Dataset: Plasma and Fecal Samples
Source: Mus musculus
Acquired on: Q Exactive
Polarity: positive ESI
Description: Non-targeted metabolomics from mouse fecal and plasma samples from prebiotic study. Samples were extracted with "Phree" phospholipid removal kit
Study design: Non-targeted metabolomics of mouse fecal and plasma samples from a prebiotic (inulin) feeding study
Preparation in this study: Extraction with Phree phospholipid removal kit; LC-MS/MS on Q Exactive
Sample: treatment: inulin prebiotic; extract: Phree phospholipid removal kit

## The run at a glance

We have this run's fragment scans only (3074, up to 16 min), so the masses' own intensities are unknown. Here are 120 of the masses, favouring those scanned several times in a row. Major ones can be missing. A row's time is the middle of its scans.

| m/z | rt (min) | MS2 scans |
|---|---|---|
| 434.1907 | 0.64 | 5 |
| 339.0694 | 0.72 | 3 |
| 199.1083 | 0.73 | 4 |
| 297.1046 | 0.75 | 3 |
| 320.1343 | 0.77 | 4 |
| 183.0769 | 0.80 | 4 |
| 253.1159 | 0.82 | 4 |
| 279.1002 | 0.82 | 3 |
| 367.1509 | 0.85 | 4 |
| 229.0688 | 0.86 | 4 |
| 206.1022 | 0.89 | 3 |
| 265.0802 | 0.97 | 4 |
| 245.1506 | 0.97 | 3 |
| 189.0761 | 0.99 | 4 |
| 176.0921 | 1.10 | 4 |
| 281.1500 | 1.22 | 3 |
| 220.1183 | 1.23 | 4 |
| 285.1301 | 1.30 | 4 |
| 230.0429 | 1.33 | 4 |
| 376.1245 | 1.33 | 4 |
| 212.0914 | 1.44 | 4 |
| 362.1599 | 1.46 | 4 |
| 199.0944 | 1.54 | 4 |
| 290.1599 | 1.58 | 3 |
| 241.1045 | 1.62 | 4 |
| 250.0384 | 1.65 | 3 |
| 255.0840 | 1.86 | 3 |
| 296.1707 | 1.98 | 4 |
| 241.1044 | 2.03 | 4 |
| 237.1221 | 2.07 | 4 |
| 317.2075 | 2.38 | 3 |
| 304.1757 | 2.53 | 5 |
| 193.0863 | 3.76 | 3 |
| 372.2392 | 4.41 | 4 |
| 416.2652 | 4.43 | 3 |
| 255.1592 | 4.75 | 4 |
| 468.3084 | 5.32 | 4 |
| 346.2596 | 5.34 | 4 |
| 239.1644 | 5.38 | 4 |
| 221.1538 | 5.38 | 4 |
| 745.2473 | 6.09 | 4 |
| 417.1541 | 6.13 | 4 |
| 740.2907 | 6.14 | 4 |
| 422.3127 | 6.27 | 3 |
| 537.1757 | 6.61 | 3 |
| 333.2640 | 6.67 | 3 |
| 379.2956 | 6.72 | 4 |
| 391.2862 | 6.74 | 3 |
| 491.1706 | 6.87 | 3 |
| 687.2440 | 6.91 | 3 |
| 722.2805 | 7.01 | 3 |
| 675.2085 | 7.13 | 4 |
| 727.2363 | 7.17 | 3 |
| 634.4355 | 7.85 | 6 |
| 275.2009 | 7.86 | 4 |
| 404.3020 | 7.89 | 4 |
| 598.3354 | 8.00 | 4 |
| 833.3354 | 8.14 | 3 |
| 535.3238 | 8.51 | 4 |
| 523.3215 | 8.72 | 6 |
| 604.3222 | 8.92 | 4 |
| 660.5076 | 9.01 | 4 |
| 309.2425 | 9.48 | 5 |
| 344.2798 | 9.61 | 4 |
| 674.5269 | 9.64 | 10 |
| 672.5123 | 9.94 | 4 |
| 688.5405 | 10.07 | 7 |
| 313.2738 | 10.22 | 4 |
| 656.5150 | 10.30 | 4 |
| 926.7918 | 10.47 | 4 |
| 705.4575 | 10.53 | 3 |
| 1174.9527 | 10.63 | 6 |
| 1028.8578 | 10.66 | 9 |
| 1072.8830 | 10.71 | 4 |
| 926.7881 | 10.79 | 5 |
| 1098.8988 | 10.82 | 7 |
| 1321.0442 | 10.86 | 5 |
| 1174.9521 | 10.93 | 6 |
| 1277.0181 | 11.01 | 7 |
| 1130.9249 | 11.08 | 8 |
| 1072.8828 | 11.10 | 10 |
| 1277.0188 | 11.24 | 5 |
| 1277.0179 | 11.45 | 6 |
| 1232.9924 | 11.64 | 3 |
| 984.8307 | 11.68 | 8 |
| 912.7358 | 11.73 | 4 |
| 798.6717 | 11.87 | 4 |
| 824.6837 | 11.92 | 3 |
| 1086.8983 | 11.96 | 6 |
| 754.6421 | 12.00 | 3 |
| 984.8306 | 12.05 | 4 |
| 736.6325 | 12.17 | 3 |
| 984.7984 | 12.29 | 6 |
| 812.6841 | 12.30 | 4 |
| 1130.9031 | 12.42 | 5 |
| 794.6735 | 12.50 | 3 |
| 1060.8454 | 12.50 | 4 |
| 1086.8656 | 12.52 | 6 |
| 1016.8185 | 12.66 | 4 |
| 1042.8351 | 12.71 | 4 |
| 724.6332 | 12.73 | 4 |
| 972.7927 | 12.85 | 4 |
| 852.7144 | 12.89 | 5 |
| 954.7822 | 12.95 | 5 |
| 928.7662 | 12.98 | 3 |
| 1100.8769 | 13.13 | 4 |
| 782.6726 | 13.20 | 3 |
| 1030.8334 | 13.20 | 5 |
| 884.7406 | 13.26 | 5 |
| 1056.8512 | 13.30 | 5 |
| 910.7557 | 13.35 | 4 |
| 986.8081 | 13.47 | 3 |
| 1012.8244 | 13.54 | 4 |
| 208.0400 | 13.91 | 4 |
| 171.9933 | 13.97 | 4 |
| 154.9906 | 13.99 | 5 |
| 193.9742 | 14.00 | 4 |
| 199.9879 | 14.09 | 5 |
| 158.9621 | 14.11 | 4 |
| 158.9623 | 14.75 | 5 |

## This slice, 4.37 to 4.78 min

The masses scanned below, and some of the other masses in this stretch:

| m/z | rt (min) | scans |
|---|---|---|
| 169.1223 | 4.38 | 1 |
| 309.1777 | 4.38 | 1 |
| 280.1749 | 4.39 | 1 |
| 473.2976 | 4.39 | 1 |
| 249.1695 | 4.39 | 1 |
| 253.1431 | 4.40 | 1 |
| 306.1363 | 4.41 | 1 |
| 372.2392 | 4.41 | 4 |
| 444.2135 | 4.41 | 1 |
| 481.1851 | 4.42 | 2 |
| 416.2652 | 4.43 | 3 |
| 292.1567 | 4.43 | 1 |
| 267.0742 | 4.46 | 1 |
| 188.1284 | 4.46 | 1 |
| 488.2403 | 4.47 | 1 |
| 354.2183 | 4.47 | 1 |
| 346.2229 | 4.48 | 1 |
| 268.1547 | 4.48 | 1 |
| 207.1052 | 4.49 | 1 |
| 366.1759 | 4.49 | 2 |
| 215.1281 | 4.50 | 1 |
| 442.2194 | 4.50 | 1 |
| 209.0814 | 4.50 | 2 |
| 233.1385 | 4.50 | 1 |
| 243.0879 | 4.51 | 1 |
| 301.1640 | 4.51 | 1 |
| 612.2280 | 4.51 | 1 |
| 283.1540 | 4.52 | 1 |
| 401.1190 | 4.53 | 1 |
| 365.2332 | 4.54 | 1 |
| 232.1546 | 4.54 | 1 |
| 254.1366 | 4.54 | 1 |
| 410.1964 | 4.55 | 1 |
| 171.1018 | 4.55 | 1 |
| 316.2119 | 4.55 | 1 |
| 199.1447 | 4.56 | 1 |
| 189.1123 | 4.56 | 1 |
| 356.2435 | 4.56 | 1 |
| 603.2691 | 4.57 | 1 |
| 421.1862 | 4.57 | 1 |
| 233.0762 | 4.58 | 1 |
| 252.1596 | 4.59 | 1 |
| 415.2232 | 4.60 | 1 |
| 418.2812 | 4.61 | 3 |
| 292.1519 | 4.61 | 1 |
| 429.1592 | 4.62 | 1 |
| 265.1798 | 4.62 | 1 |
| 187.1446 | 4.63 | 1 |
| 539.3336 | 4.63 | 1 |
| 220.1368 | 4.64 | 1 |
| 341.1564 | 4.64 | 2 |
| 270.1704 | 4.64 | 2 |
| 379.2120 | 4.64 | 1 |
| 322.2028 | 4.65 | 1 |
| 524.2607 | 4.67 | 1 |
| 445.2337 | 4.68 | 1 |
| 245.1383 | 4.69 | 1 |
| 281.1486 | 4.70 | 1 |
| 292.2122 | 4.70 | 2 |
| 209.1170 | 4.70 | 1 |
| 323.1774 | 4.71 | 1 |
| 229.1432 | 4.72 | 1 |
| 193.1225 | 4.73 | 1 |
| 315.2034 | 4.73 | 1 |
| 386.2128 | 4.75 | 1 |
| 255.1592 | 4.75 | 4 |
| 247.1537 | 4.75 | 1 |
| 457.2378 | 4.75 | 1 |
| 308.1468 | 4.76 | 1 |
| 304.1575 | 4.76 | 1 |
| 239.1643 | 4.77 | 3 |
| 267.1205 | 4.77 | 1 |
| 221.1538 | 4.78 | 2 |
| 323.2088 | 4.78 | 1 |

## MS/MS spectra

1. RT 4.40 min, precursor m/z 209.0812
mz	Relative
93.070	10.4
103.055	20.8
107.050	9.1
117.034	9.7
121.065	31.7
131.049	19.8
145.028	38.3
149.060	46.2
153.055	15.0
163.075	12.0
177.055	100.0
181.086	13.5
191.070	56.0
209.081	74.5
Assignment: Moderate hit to Sinapaldehyde, c1(OC)cc(C=CC=O)cc(OC)c1O; C11H12O4 as [M+H]+. The formula is firmer than the structure. Belongs to Phenols.
Peak formulas, by exact mass:
209.081 precursor
191.070 C11H11O3+ loss of H2O
177.055 C10H9O3+ loss of CH4O
153.055 C8H9O3+ loss of C3H4O
149.060 C9H9O2+ loss of C2H4O2
145.028 C9H5O2+
131.049 C9H7O+ loss of C2H6O3
121.065 C8H9O+ loss of C3H4O3
117.034 C8H5O+ loss of C3H8O3
107.050 C7H7O+ loss of C4H6O3
103.055 C8H7+ loss of C3H6O4
93.070 C7H9+ loss of C4H4O4

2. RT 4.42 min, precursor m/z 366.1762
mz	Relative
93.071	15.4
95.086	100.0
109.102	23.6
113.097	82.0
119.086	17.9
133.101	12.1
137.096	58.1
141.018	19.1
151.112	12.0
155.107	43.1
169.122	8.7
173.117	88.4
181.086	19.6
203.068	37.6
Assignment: Ranked ion formulas (unconfirmed): C15H28NO9+, score 0.84. If right, neutral C15H24O9, [M+NH4]+. Under C15H28NO9+: peaks explained: 181.086 C10H13O3+, 173.117 C9H17O3+, 169.122 C10H17O2+, 155.107 C9H15O2+, 151.112 C10H15O+, 141.018 C6H5O4+, 137.096 C9H13O+, 133.101 C10H13+, 119.086 C9H11+, 113.097 C7H13O+, 109.102 C8H13+, 95.086 C7H11+, 93.071 C7H9+.

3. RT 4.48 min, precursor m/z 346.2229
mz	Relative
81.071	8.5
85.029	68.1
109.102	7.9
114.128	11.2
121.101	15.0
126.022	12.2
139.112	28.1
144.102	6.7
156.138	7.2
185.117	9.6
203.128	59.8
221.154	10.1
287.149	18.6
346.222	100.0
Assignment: Lipid: CAR 10:1;O2 (C17H31NO6, [M+H]+).
Peak formulas, by exact mass:
346.222 precursor
287.149 C14H23O6+ loss of C3H9N
221.154 C14H21O2+
203.128 C10H19O4+ loss of C7H13NO2
185.117 C10H17O3+ loss of C7H15NO3
156.138 C9H18NO+ loss of C8H14O5
144.102 C7H14NO2+
139.112 C9H15O+
121.101 C9H13+
114.128 C7H16N+
109.102 C8H13+
85.029 C4H5O2+
81.071 C6H9+

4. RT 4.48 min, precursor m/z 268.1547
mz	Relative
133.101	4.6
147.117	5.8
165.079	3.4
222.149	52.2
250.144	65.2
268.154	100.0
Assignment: C14H22NO4+; most likely C14H21NO4 as [M+H]+. No structure assigned.
Peak formulas, by exact mass:
268.154 precursor
250.144 C14H20NO3+ loss of H2O
222.149 C13H20NO2+ loss of CH2O2
147.117 C11H15+ loss of C3H7NO4
133.101 C10H13+ loss of C4H9NO4

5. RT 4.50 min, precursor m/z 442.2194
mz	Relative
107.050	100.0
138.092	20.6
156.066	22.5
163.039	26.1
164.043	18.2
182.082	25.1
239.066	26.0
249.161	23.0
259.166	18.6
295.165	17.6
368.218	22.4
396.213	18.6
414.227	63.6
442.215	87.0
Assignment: Precursor loses CH2O2 to 396.213. Low-mass fragments fit 156.066 C7H10NO3+, 107.050 C7H7O+.

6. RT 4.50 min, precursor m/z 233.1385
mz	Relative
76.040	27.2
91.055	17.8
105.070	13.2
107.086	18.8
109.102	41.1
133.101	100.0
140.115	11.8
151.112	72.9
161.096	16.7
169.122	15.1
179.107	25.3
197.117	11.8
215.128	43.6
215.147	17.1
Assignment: C11H21O5+; most likely C11H20O5 as [M+H]+. No structure assigned.
Chance of each structure for C11H20O5 [M+H]+:
3-hydroxyundecanedioic acid, O=C(O)CCCCCCCC(O)CC(=O)O (0.45)
not listed (0.55)
Peak formulas, by exact mass:
215.128 C11H19O4+ loss of H2O
197.117 C11H17O3+ loss of 2 H2O
179.107 C11H15O2+ loss of 3 H2O
169.122 C10H17O2+ loss of CH2O2 + H2O
161.096 C11H13O+
151.112 C10H15O+
133.101 C10H13+
109.102 C8H13+ loss of C3H8O5
107.086 C8H11+
105.070 C8H9+
91.055 C7H7+

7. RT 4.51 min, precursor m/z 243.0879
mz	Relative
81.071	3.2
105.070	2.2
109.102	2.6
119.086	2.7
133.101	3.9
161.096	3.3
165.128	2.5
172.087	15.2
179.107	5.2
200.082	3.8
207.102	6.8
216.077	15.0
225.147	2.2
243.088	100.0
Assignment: [M+H]+ of C12H10N4O2; probably lumichrome, Cc1cc2nc3[nH]c(=O)[nH]c(=O)c3nc2cc1C or a near isomer.

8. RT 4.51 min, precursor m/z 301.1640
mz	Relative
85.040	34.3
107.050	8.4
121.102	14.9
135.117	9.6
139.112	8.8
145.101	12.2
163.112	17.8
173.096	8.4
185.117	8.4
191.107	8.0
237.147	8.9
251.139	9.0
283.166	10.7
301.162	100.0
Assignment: Precursor loses C6H10O5 to 139.112, C6H12O6 to 121.102. Low-mass fragments fit 145.101 C11H13+, 135.117 C10H15+, 121.102 C9H13+, 107.050 C7H7O+, 85.040 C3H5N2O+.

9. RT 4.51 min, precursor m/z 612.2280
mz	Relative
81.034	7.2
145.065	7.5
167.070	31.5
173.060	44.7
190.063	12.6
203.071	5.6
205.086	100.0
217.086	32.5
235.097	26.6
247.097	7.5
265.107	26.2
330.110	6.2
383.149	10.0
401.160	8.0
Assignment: C28H38NO14+; most likely C28H34O14 as [M+NH4]+. No structure assigned. Class: Lignan glycosides.
Chance of each structure for C28H34O14 [M+NH4]+:
COc1cc(C2OCC3C(c4cc(OC)c(OC5OC(C(=O)O)C(O)C(O)C5O)c(OC)c4)OCC23)cc(OC)c1O (in silico) (0.10)
not listed (0.90)
Peak formulas, by exact mass:
401.160 C22H25O7+
383.149 C22H23O6+
265.107 C14H17O5+
247.097 C14H15O4+
235.097 C13H15O4+
217.086 C13H13O3+
205.086 C12H13O3+
203.071 C12H11O3+
190.063 C11H10O3+•
173.060 C11H9O2+
167.070 C9H11O3+
145.065 C10H9O+
81.034 C5H5O+

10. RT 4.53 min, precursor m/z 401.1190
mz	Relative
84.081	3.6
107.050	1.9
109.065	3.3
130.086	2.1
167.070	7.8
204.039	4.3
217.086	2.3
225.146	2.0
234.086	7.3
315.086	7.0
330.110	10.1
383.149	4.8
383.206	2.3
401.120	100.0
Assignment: Low-mass fragments fit 130.086 C6H12NO2+, 109.065 C7H9O+, 107.050 C7H7O+, 84.081 C5H10N+.

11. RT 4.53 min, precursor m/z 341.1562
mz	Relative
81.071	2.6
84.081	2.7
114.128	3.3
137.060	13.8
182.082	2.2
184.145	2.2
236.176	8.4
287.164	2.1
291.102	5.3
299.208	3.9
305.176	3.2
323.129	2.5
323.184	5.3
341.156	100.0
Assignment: Low-mass fragments fit 114.128 C7H16N+, 84.081 C5H10N+, 81.071 C6H9+.

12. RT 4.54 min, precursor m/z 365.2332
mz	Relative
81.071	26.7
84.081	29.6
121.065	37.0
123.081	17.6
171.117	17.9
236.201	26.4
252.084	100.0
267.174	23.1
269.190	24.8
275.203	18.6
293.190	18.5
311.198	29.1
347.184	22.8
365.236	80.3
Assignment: Low-mass fragments fit 171.117 C13H15+, 123.081 C8H11O+, 121.065 C8H9O+, 84.081 C5H10N+, 81.071 C6H9+.

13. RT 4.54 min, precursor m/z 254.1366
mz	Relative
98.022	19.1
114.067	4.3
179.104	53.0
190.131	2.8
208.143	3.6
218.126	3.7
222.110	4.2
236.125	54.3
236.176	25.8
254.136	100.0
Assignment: C11H21NNaO4+; most likely C11H21NO4 as [M+Na]+. No structure assigned. Class: Carboxylic acids and derivatives.
Peak formulas, by exact mass:
254.136 precursor
236.125 C11H19NNaO3+ loss of H2O
222.110 C10H17NNaO3+ loss of CH4O
179.104 C9H16NaO2+ loss of C2H5NO2
98.022 C2H5NNaO2+ loss of C9H16O2

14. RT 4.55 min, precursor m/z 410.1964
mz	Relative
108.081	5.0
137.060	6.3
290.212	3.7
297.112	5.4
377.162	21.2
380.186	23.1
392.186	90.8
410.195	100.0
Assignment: C24H28NO5+; most likely C24H27NO5 as [M+H]+. No structure assigned.
Peak formulas, by exact mass:
410.195 precursor
392.186 C24H26NO4+ loss of H2O
380.186 C23H26NO4+ loss of CH2O
377.162 C23H23NO4+•
297.112 C18H17O4+ loss of C6H11NO
137.060 C8H9O2+
108.081 C7H10N+

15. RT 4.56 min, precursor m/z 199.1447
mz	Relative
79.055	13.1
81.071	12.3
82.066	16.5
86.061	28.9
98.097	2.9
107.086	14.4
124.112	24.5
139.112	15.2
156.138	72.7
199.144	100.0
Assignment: C10H19N2O2+; most likely C10H18N2O2 as [M+H]+. No structure assigned.
Peak formulas, by exact mass:
199.144 precursor
156.138 C9H18NO+ loss of HNCO
139.112 C9H15O+ loss of CH4N2O
124.112 C8H14N+ loss of C2H5NO2
107.086 C8H11+ loss of C2H8N2O2
98.097 C6H12N+ loss of C4H7NO2
86.061 C4H8NO+ loss of C6H11NO
82.066 C5H8N+ loss of C5H11NO2
81.071 C6H9+ loss of C4H10N2O2
79.055 C6H7+ loss of C4H12N2O2

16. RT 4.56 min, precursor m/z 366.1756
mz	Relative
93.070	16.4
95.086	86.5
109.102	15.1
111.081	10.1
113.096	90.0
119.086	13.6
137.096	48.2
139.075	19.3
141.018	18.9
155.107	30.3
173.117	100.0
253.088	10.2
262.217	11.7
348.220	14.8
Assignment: Ranked ion formulas (unconfirmed): C15H28NO9+, score 0.75. Under C15H28NO9+: assigned ions: 173.117 C9H17O3+, 155.107 C9H15O2+, 141.018 C6H5O4+, 139.075 C8H11O2+, 137.096 C9H13O+, 119.086 C9H11+, 113.096 C7H13O+, 111.081 C7H11O+, 109.102 C8H13+, 95.086 C7H11+, 93.070 C7H9+.

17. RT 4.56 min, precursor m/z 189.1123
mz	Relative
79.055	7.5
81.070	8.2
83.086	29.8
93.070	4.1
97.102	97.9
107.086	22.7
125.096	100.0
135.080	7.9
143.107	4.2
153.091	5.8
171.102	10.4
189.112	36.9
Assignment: Putatively Azelaic acid (C9H16O4, [M+H]+): O=C(O)CCCCCCCC(=O)O A positional isomer or stereoisomer could give the same spectrum.
Peak formulas, by exact mass:
189.112 precursor
171.102 C9H15O3+ loss of H2O
153.091 C9H13O2+ loss of 2 H2O
143.107 C8H15O2+ loss of CH2O2
135.080 C9H11O+ loss of 3 H2O
125.096 C8H13O+ loss of CH2O2 + H2O
107.086 C8H11+
97.102 C7H13+ loss of C2H4O4
93.070 C7H9+
83.086 C6H11+ loss of C3H6O4
81.070 C6H9+ loss of C3H8O4
79.055 C6H7+

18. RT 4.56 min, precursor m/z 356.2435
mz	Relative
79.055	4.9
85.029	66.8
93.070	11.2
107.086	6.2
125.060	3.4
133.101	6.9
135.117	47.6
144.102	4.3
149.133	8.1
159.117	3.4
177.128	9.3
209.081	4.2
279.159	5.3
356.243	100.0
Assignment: CAR 12:2;O, C19H33NO5, [M+H]+; acylcarnitine by its class-specific fragments. Only the carbons, unsaturation and extra oxygens of the chain are known.
Peak formulas, by exact mass:
356.243 precursor
279.159 C16H23O4+
177.128 C12H17O+ loss of C7H17NO4
159.117 C12H15+
149.133 C11H17+
144.102 C7H14NO2+
135.117 C10H15+
133.101 C10H13+
125.060 C7H9O2+
107.086 C8H11+
93.070 C7H9+
85.029 C4H5O2+
79.055 C6H7+

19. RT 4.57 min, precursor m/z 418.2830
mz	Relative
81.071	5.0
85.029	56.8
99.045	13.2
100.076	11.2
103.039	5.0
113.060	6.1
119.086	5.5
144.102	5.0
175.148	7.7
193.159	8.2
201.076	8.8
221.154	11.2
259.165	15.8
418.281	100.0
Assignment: Ranked ion formulas (unconfirmed): C20H41N3O4P+, score 0.31. Low-mass fragments fit 119.086 C9H11+, 113.060 C6H9O2+, 103.039 C4H7O3+, 100.076 C5H10NO+, 99.045 C5H7O2+, 85.029 C4H5O2+, 81.071 C6H9+.

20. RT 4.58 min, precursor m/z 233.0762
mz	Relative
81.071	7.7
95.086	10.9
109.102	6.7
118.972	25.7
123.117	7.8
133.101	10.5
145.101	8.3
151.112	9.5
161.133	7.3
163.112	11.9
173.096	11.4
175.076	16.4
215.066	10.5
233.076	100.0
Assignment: Appears at about the same time as scan 17, and together they fit one molecule, C9H16O4, as [M+H]+ there and [M+2Na-H]+ here. Without that clue: Precursor loses H2O to 215.066. Low-mass fragments fit 145.101 C11H13+, 133.101 C10H13+, 81.071 C6H9+.

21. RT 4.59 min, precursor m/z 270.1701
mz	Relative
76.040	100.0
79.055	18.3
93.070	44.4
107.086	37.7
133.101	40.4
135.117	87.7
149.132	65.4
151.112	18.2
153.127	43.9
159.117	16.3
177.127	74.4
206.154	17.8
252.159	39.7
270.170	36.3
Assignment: Composition C14H24NO4+; not identified further. Class: Carboxylic acids and derivatives.
Peak formulas, by exact mass:
270.170 precursor
252.159 C14H22NO3+ loss of H2O
206.154 C13H20NO+ loss of CH2O2 + H2O
177.127 C12H17O+ loss of C2H7NO3
159.117 C12H15+
153.127 C10H17O+ loss of C4H7NO3
151.112 C10H15O+ loss of C4H9NO3
149.132 C11H17+ loss of C3H7NO4
135.117 C10H15+ loss of C4H9NO4
133.101 C10H13+ loss of C4H11NO4
107.086 C8H11+ loss of C6H13NO4
93.070 C7H9+ loss of C7H15NO4
79.055 C6H7+ loss of C8H17NO4
76.040 C2H6NO2+ loss of C12H18O2

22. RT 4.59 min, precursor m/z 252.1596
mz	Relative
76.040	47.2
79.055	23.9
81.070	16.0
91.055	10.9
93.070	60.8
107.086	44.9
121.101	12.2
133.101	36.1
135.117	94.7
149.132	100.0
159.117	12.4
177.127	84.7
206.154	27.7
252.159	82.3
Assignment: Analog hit: *N=CC(=O)O with * = one 8:1 acyl chain | [M+H]+ | delta +54.0470 | +C4H6. (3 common, 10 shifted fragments) So [M+H]+ of C14H21NO3. Treat the relationship as a lead only.
Peak formulas, by exact mass:
252.159 precursor
206.154 C13H20NO+ loss of CH2O2
177.127 C12H17O+ loss of C2H5NO2
159.117 C12H15+ loss of C2H7NO3
149.132 C11H17+ loss of C3H5NO3
135.117 C10H15+ loss of C4H7NO3
133.101 C10H13+ loss of C4H9NO3
121.101 C9H13+ loss of C5H9NO3
107.086 C8H11+ loss of C6H11NO3
93.070 C7H9+ loss of C7H13NO3
81.070 C6H9+ loss of C8H13NO3
79.055 C6H7+ loss of C8H15NO3
76.040 C2H6NO2+ loss of C12H16O

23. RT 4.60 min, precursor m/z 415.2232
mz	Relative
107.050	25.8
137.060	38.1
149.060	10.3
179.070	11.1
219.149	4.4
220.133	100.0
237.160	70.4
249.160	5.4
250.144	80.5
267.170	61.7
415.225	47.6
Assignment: C23H31N2O5+; most likely C23H30N2O5 as [M+H]+. No structure assigned. Class: Phenols.
Chance of each structure for C23H30N2O5 [M+H]+:
COc1cc(CCC(=O)NCCCCNC(=O)CCc2ccc(O)cc2)ccc1O (in silico) (0.20)
not listed (0.80)
Peak formulas, by exact mass:
415.225 precursor
267.170 C14H23N2O3+ loss of C9H8O2
250.144 C14H20NO3+ loss of C9H11NO2
249.160 C14H21N2O2+ loss of C9H10O3
237.160 C13H21N2O2+ loss of C10H10O3
220.133 C13H18NO2+ loss of C10H13NO3
219.149 C13H19N2O+ loss of C10H12O4
179.070 C10H11O3+
149.060 C9H9O2+
137.060 C8H9O2+
107.050 C7H7O+

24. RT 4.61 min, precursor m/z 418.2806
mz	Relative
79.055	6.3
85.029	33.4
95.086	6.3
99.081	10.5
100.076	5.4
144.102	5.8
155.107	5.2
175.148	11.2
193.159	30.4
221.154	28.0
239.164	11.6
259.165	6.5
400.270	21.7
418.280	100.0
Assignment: C21H40NO7+; most likely C21H39NO7 as [M+H]+. No structure assigned.
Peak formulas, by exact mass:
418.280 precursor
400.270 C21H38NO6+ loss of H2O
239.164 C14H23O3+ loss of C7H17NO4
221.154 C14H21O2+
193.159 C13H21O+
175.148 C13H19+
155.107 C9H15O2+
144.102 C7H14NO2+
100.076 C5H10NO+
99.081 C6H11O+
95.086 C7H11+
85.029 C4H5O2+
79.055 C6H7+

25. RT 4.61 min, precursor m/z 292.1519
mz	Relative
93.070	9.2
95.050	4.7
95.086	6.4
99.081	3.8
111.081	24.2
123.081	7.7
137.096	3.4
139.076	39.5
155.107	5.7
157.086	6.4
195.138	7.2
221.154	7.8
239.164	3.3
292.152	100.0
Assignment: Composition C14H23NNaO4+; not identified further. Class: Carboxylic acids and derivatives. Another ion of the same compound would help confirm this.
Peak formulas, by exact mass:
292.152 precursor
239.164 C14H23O3+ loss of NNaO
221.154 C14H21O2+ loss of H2NNaO2
195.138 C12H19O2+ loss of C2H4NNaO2
157.086 C8H13O3+ loss of C6H10NNaO
155.107 C9H15O2+ loss of C5H8NNaO2
139.076 C8H11O2+ loss of C6H12NNaO2
137.096 C9H13O+ loss of C5H10NNaO3
123.081 C8H11O+ loss of C6H12NNaO3
111.081 C7H11O+ loss of C7H12NNaO3
99.081 C6H11O+ loss of C8H12NNaO3
95.086 C7H11+ loss of C7H12NNaO4
95.050 C6H7O+ loss of C8H16NNaO3
93.070 C7H9+ loss of C7H14NNaO4

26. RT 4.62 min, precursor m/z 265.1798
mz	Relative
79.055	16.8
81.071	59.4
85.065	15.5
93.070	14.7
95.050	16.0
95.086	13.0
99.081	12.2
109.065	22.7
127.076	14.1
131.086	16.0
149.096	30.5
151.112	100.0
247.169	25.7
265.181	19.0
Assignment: Composition C16H25O3+; not identified further.
Peak formulas, by exact mass:
265.181 precursor
247.169 C16H23O2+ loss of H2O
151.112 C10H15O+ loss of C6H10O2
149.096 C10H13O+ loss of C6H12O2
131.086 C10H11+ loss of C6H14O3
127.076 C7H11O2+ loss of C9H14O
109.065 C7H9O+ loss of C9H16O2
99.081 C6H11O+ loss of C10H14O2
95.086 C7H11+ loss of C9H14O3
95.050 C6H7O+ loss of C10H18O2
93.070 C7H9+ loss of C9H16O3
85.065 C5H9O+ loss of C11H16O2
81.071 C6H9+ loss of C10H16O3
79.055 C6H7+ loss of C10H18O3

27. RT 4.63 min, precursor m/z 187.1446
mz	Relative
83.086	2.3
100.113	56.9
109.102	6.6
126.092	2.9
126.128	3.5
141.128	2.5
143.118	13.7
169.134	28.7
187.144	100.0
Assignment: Composition C9H19N2O2+; not identified further.
Peak formulas, by exact mass:
187.144 precursor
169.134 C9H17N2O+ loss of H2O
143.118 C7H15N2O+ loss of C2H4O
126.128 C8H16N+ loss of CH3NO2
126.092 C7H12NO+ loss of C2H7NO
109.102 C8H13+ loss of CH6N2O2
100.113 C6H14N+ loss of C3H5NO2
83.086 C6H11+ loss of C3H8N2O2

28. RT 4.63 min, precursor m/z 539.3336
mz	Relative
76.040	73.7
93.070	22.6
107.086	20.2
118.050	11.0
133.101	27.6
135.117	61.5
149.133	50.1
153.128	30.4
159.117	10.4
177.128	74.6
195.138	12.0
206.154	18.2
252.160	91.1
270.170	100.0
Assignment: Composition C28H47N2O8+; not identified further. Class: Carboxylic acids and derivatives.
Peak formulas, by exact mass:
270.170 C14H24NO4+
252.160 C14H22NO3+
206.154 C13H20NO+
195.138 C12H19O2+
177.128 C12H17O+
159.117 C12H15+
153.128 C10H17O+
149.133 C11H17+
135.117 C10H15+
133.101 C10H13+
118.050 C4H8NO3+
107.086 C8H11+
93.070 C7H9+
76.040 C2H6NO2+

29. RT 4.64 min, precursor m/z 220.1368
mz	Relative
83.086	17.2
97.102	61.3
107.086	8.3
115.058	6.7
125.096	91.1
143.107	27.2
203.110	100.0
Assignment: Composition C10H22NO2S+; not identified further.
Peak formulas, by exact mass:
203.110 C10H19O2S+ loss of NH3
143.107 C8H15O2+ loss of C2H7NS
125.096 C8H13O+
115.058 C6H11S+ loss of C4H11NO2
107.086 C8H11+
97.102 C7H13+ loss of C3H9NO2S
83.086 C6H11+ loss of C4H11NO2S

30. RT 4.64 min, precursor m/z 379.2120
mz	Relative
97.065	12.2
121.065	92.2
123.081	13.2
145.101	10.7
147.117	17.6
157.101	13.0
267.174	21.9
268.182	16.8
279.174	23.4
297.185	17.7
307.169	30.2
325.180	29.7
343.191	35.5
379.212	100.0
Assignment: C21H31O6+; most likely C21H30O6 as [M+H]+. No structure assigned.
Chance of each structure for C21H30O6 [M+H]+:
CC12CCC(=O)C=C1CCC1C2C(O)CC2(C)C1CCC2(O)C(=O)C(O)O (0.15)
18-hydroxycortisol, CC12CCC(=O)C=C1CCC1C2C(O)CC2(CO)C1CCC2(O)C(=O)CO (0.08)
CC12CCC(=O)C=C1CC(O)C1C2C(O)CC2(C)C1CCC2(O)C(=O)CO (0.05)
CC12CCC(=O)C=C1CCC1C2C(O)CC23COC(O)(CO)C2(O)CCC13 (0.05)
CC12CCC(=O)C=C1CCC1C2C(O)CC2(C)C(O)(C(=O)CO)CCC12O (0.04)
not listed (0.63)
Peak formulas, by exact mass:
379.212 precursor
343.191 C21H27O4+ loss of 2 H2O
325.180 C21H25O3+ loss of 3 H2O
307.169 C21H23O2+
297.185 C20H25O2+
279.174 C20H23O+
268.182 C19H24O+•
267.174 C19H23O+
157.101 C12H13+
147.117 C11H15+
145.101 C11H13+
123.081 C8H11O+
121.065 C8H9O+
97.065 C6H9O+

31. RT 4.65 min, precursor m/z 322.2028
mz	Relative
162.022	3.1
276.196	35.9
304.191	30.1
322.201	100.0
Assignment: Composition C18H28NO4+; not identified further.
Peak formulas, by exact mass:
322.201 precursor
304.191 C18H26NO3+ loss of H2O
276.196 C17H26NO2+ loss of CH2O2

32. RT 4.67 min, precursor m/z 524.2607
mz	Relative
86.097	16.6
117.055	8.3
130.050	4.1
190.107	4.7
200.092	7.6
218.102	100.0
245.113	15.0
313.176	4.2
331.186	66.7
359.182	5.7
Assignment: Ion formula probably C25H38N3O9+. Another ion of the same compound would help confirm this.
Peak formulas, by exact mass:
359.182 C16H27N2O7+ loss of C9H11NO2
331.186 C15H27N2O6+ loss of C10H11NO3
313.176 C15H25N2O5+
245.113 C10H17N2O5+
218.102 C9H16NO5+
200.092 C9H14NO4+
190.107 C8H16NO4+
130.050 C5H8NO3+
117.055 C5H9O3+
86.097 C5H12N+

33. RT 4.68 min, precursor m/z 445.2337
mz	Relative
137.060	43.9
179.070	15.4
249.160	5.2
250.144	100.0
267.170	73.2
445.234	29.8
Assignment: Tentatively JBIR-94, COc1cc(CCC(=O)NCCCCNC(=O)CCc2ccc(O)c(OC)c2)ccc1O (C24H32N2O6, [M+H]+). Class: Phenols.
Chance of each structure for C24H32N2O6 [M+H]+:
JBIR-94, COc1cc(CCC(=O)NCCCCNC(=O)CCc2ccc(O)c(OC)c2)ccc1O (0.68)
not listed (0.32)
Peak formulas, by exact mass:
445.234 precursor
267.170 C14H23N2O3+ loss of C10H10O3
250.144 C14H20NO3+ loss of C10H13NO3
249.160 C14H21N2O2+ loss of C10H12O4
179.070 C10H11O3+
137.060 C8H9O2+

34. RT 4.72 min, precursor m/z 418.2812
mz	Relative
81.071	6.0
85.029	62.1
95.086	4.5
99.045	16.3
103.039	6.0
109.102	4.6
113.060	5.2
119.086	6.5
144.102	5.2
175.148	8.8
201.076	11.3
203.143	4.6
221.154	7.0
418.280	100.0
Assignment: Ion formula probably C21H40NO7+. This scan alone may not settle the call.
Peak formulas, by exact mass:
418.280 precursor
221.154 C14H21O2+
203.143 C14H19O+
201.076 C9H13O5+
175.148 C13H19+
144.102 C7H14NO2+
119.086 C9H11+
113.060 C6H9O2+
109.102 C8H13+
103.039 C4H7O3+
99.045 C5H7O2+
95.086 C7H11+
85.029 C4H5O2+
81.071 C6H9+

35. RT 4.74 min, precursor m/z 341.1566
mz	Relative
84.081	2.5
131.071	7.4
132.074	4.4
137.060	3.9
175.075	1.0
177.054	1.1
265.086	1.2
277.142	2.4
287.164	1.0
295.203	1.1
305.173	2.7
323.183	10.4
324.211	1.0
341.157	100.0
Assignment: Precursor loses CH2O2 + H2O to 277.142. Low-mass fragments fit 131.071 C6H11O3+, 84.081 C5H10N+.

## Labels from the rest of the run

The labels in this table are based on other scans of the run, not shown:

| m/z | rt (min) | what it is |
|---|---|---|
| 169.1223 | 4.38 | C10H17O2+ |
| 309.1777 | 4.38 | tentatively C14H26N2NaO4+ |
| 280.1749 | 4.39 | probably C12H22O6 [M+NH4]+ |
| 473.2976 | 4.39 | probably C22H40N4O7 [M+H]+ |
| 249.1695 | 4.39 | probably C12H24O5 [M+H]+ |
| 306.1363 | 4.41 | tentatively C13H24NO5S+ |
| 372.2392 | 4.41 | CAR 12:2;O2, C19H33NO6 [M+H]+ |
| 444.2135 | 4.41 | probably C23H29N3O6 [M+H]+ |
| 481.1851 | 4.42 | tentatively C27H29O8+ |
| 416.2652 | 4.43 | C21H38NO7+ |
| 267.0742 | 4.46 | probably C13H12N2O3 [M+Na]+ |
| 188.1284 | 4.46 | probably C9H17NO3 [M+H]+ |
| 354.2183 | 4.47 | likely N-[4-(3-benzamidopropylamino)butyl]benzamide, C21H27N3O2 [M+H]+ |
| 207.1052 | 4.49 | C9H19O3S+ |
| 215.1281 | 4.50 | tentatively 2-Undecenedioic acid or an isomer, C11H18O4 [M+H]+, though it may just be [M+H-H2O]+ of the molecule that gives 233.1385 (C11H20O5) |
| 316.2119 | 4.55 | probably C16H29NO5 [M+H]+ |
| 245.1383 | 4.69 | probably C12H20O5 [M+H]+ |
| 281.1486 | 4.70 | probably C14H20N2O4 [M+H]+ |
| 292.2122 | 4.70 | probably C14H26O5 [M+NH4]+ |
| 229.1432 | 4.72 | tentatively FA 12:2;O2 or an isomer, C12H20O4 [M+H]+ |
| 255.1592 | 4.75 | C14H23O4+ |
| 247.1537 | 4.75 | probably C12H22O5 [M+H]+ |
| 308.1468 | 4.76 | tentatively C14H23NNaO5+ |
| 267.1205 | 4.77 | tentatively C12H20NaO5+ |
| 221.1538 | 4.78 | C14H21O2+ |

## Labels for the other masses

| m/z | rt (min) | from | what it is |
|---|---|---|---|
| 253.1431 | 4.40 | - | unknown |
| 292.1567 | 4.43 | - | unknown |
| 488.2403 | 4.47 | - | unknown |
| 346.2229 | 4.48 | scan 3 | CAR 10:1;O2, C17H31NO6 [M+H]+ |
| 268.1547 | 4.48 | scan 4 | probably C14H21NO4 [M+H]+ |
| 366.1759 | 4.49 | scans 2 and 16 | unknown |
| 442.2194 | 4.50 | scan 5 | unknown |
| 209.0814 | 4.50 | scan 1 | tentatively Sinapaldehyde or an isomer, C11H12O4 [M+H]+ |
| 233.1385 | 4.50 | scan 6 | probably C11H20O5 [M+H]+ |
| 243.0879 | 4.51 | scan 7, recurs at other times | likely lumichrome or an isomer, C12H10N4O2 [M+H]+ (perhaps background, or a peak's tail) |
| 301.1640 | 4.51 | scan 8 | unknown |
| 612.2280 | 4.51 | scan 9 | probably C28H34O14 [M+NH4]+ |
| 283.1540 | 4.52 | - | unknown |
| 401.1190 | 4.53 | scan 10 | unknown |
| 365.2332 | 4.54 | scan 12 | unknown |
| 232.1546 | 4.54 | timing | probably [M+H]+ of the molecule that gives 254.1366 (C11H21NO4) |
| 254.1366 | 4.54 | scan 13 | probably C11H21NO4 [M+Na]+ |
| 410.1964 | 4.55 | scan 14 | probably C24H27NO5 [M+H]+ |
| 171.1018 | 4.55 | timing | probably [M+H-H2O]+ of the molecule that gives 189.1123 (putatively Azelaic acid) |
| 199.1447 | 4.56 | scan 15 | probably C10H18N2O2 [M+H]+ |
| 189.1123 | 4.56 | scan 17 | putatively Azelaic acid, C9H16O4 [M+H]+ |
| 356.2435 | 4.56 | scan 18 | CAR 12:2;O, C19H33NO5 [M+H]+ |
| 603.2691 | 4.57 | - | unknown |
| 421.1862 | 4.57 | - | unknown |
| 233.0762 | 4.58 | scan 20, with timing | probably [M+2Na-H]+ of the molecule that gives 189.1123 (putatively Azelaic acid) |
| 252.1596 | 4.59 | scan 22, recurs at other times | probably C14H21NO3 [M+H]+ (perhaps background, or a peak's tail) |
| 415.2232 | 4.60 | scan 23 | probably C23H30N2O5 [M+H]+ |
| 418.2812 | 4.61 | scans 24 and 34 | probably C21H39NO7 [M+H]+ |
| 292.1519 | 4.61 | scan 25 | probably C14H23NNaO4+ |
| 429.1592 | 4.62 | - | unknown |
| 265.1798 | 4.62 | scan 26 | C16H25O3+ |
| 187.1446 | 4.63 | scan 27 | C9H19N2O2+ |
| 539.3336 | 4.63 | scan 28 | C28H47N2O8+ |
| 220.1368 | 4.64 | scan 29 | C10H22NO2S+ |
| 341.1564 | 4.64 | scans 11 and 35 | unknown |
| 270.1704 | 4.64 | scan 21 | C14H24NO4+ |
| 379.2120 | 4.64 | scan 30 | probably C21H30O6 [M+H]+ |
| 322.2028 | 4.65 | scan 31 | C18H28NO4+ |
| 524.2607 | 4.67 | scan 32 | tentatively C25H38N3O9+ |
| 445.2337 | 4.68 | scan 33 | tentatively JBIR-94, C24H32N2O6 [M+H]+ |
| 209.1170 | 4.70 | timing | probably [M+H-2H2O]+ of the molecule that gives 245.1383 (C12H20O5) |
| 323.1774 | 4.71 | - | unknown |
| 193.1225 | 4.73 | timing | probably [M+H-2H2O]+ of the molecule that gives 229.1432 (tentatively FA 12:2;O2 or an isomer) |
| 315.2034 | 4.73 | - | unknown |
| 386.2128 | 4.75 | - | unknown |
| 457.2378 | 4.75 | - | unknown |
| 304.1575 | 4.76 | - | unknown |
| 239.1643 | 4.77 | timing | probably [M+H-2H2O]+ of the molecule that gives 292.2122 (C14H26O5) |
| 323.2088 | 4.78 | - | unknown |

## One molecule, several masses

- At 4.54 min, 2 masses probably come from one molecule, C11H21NO4: 254.1366 [M+Na]+ and 232.1546 [M+H]+.
- At 4.56 min, 3 masses probably come from one molecule, putatively Azelaic acid (C9H16O4): 189.1123 [M+H]+, 171.1018 [M+H-H2O]+ and 233.0762 [M+2Na-H]+.
- At 4.69 min, 2 masses probably come from one molecule, C12H20O5: 245.1383 [M+H]+ and 209.1170 [M+H-2H2O]+.
- At 4.70 min, 2 masses probably come from one molecule, C14H26O5: 292.2122 [M+NH4]+ and 239.1643 [M+H-2H2O]+.
- At 4.72 min, 2 masses probably come from one molecule, tentatively FA 12:2;O2 or an isomer (C12H20O4): 229.1432 [M+H]+ and 193.1225 [M+H-2H2O]+.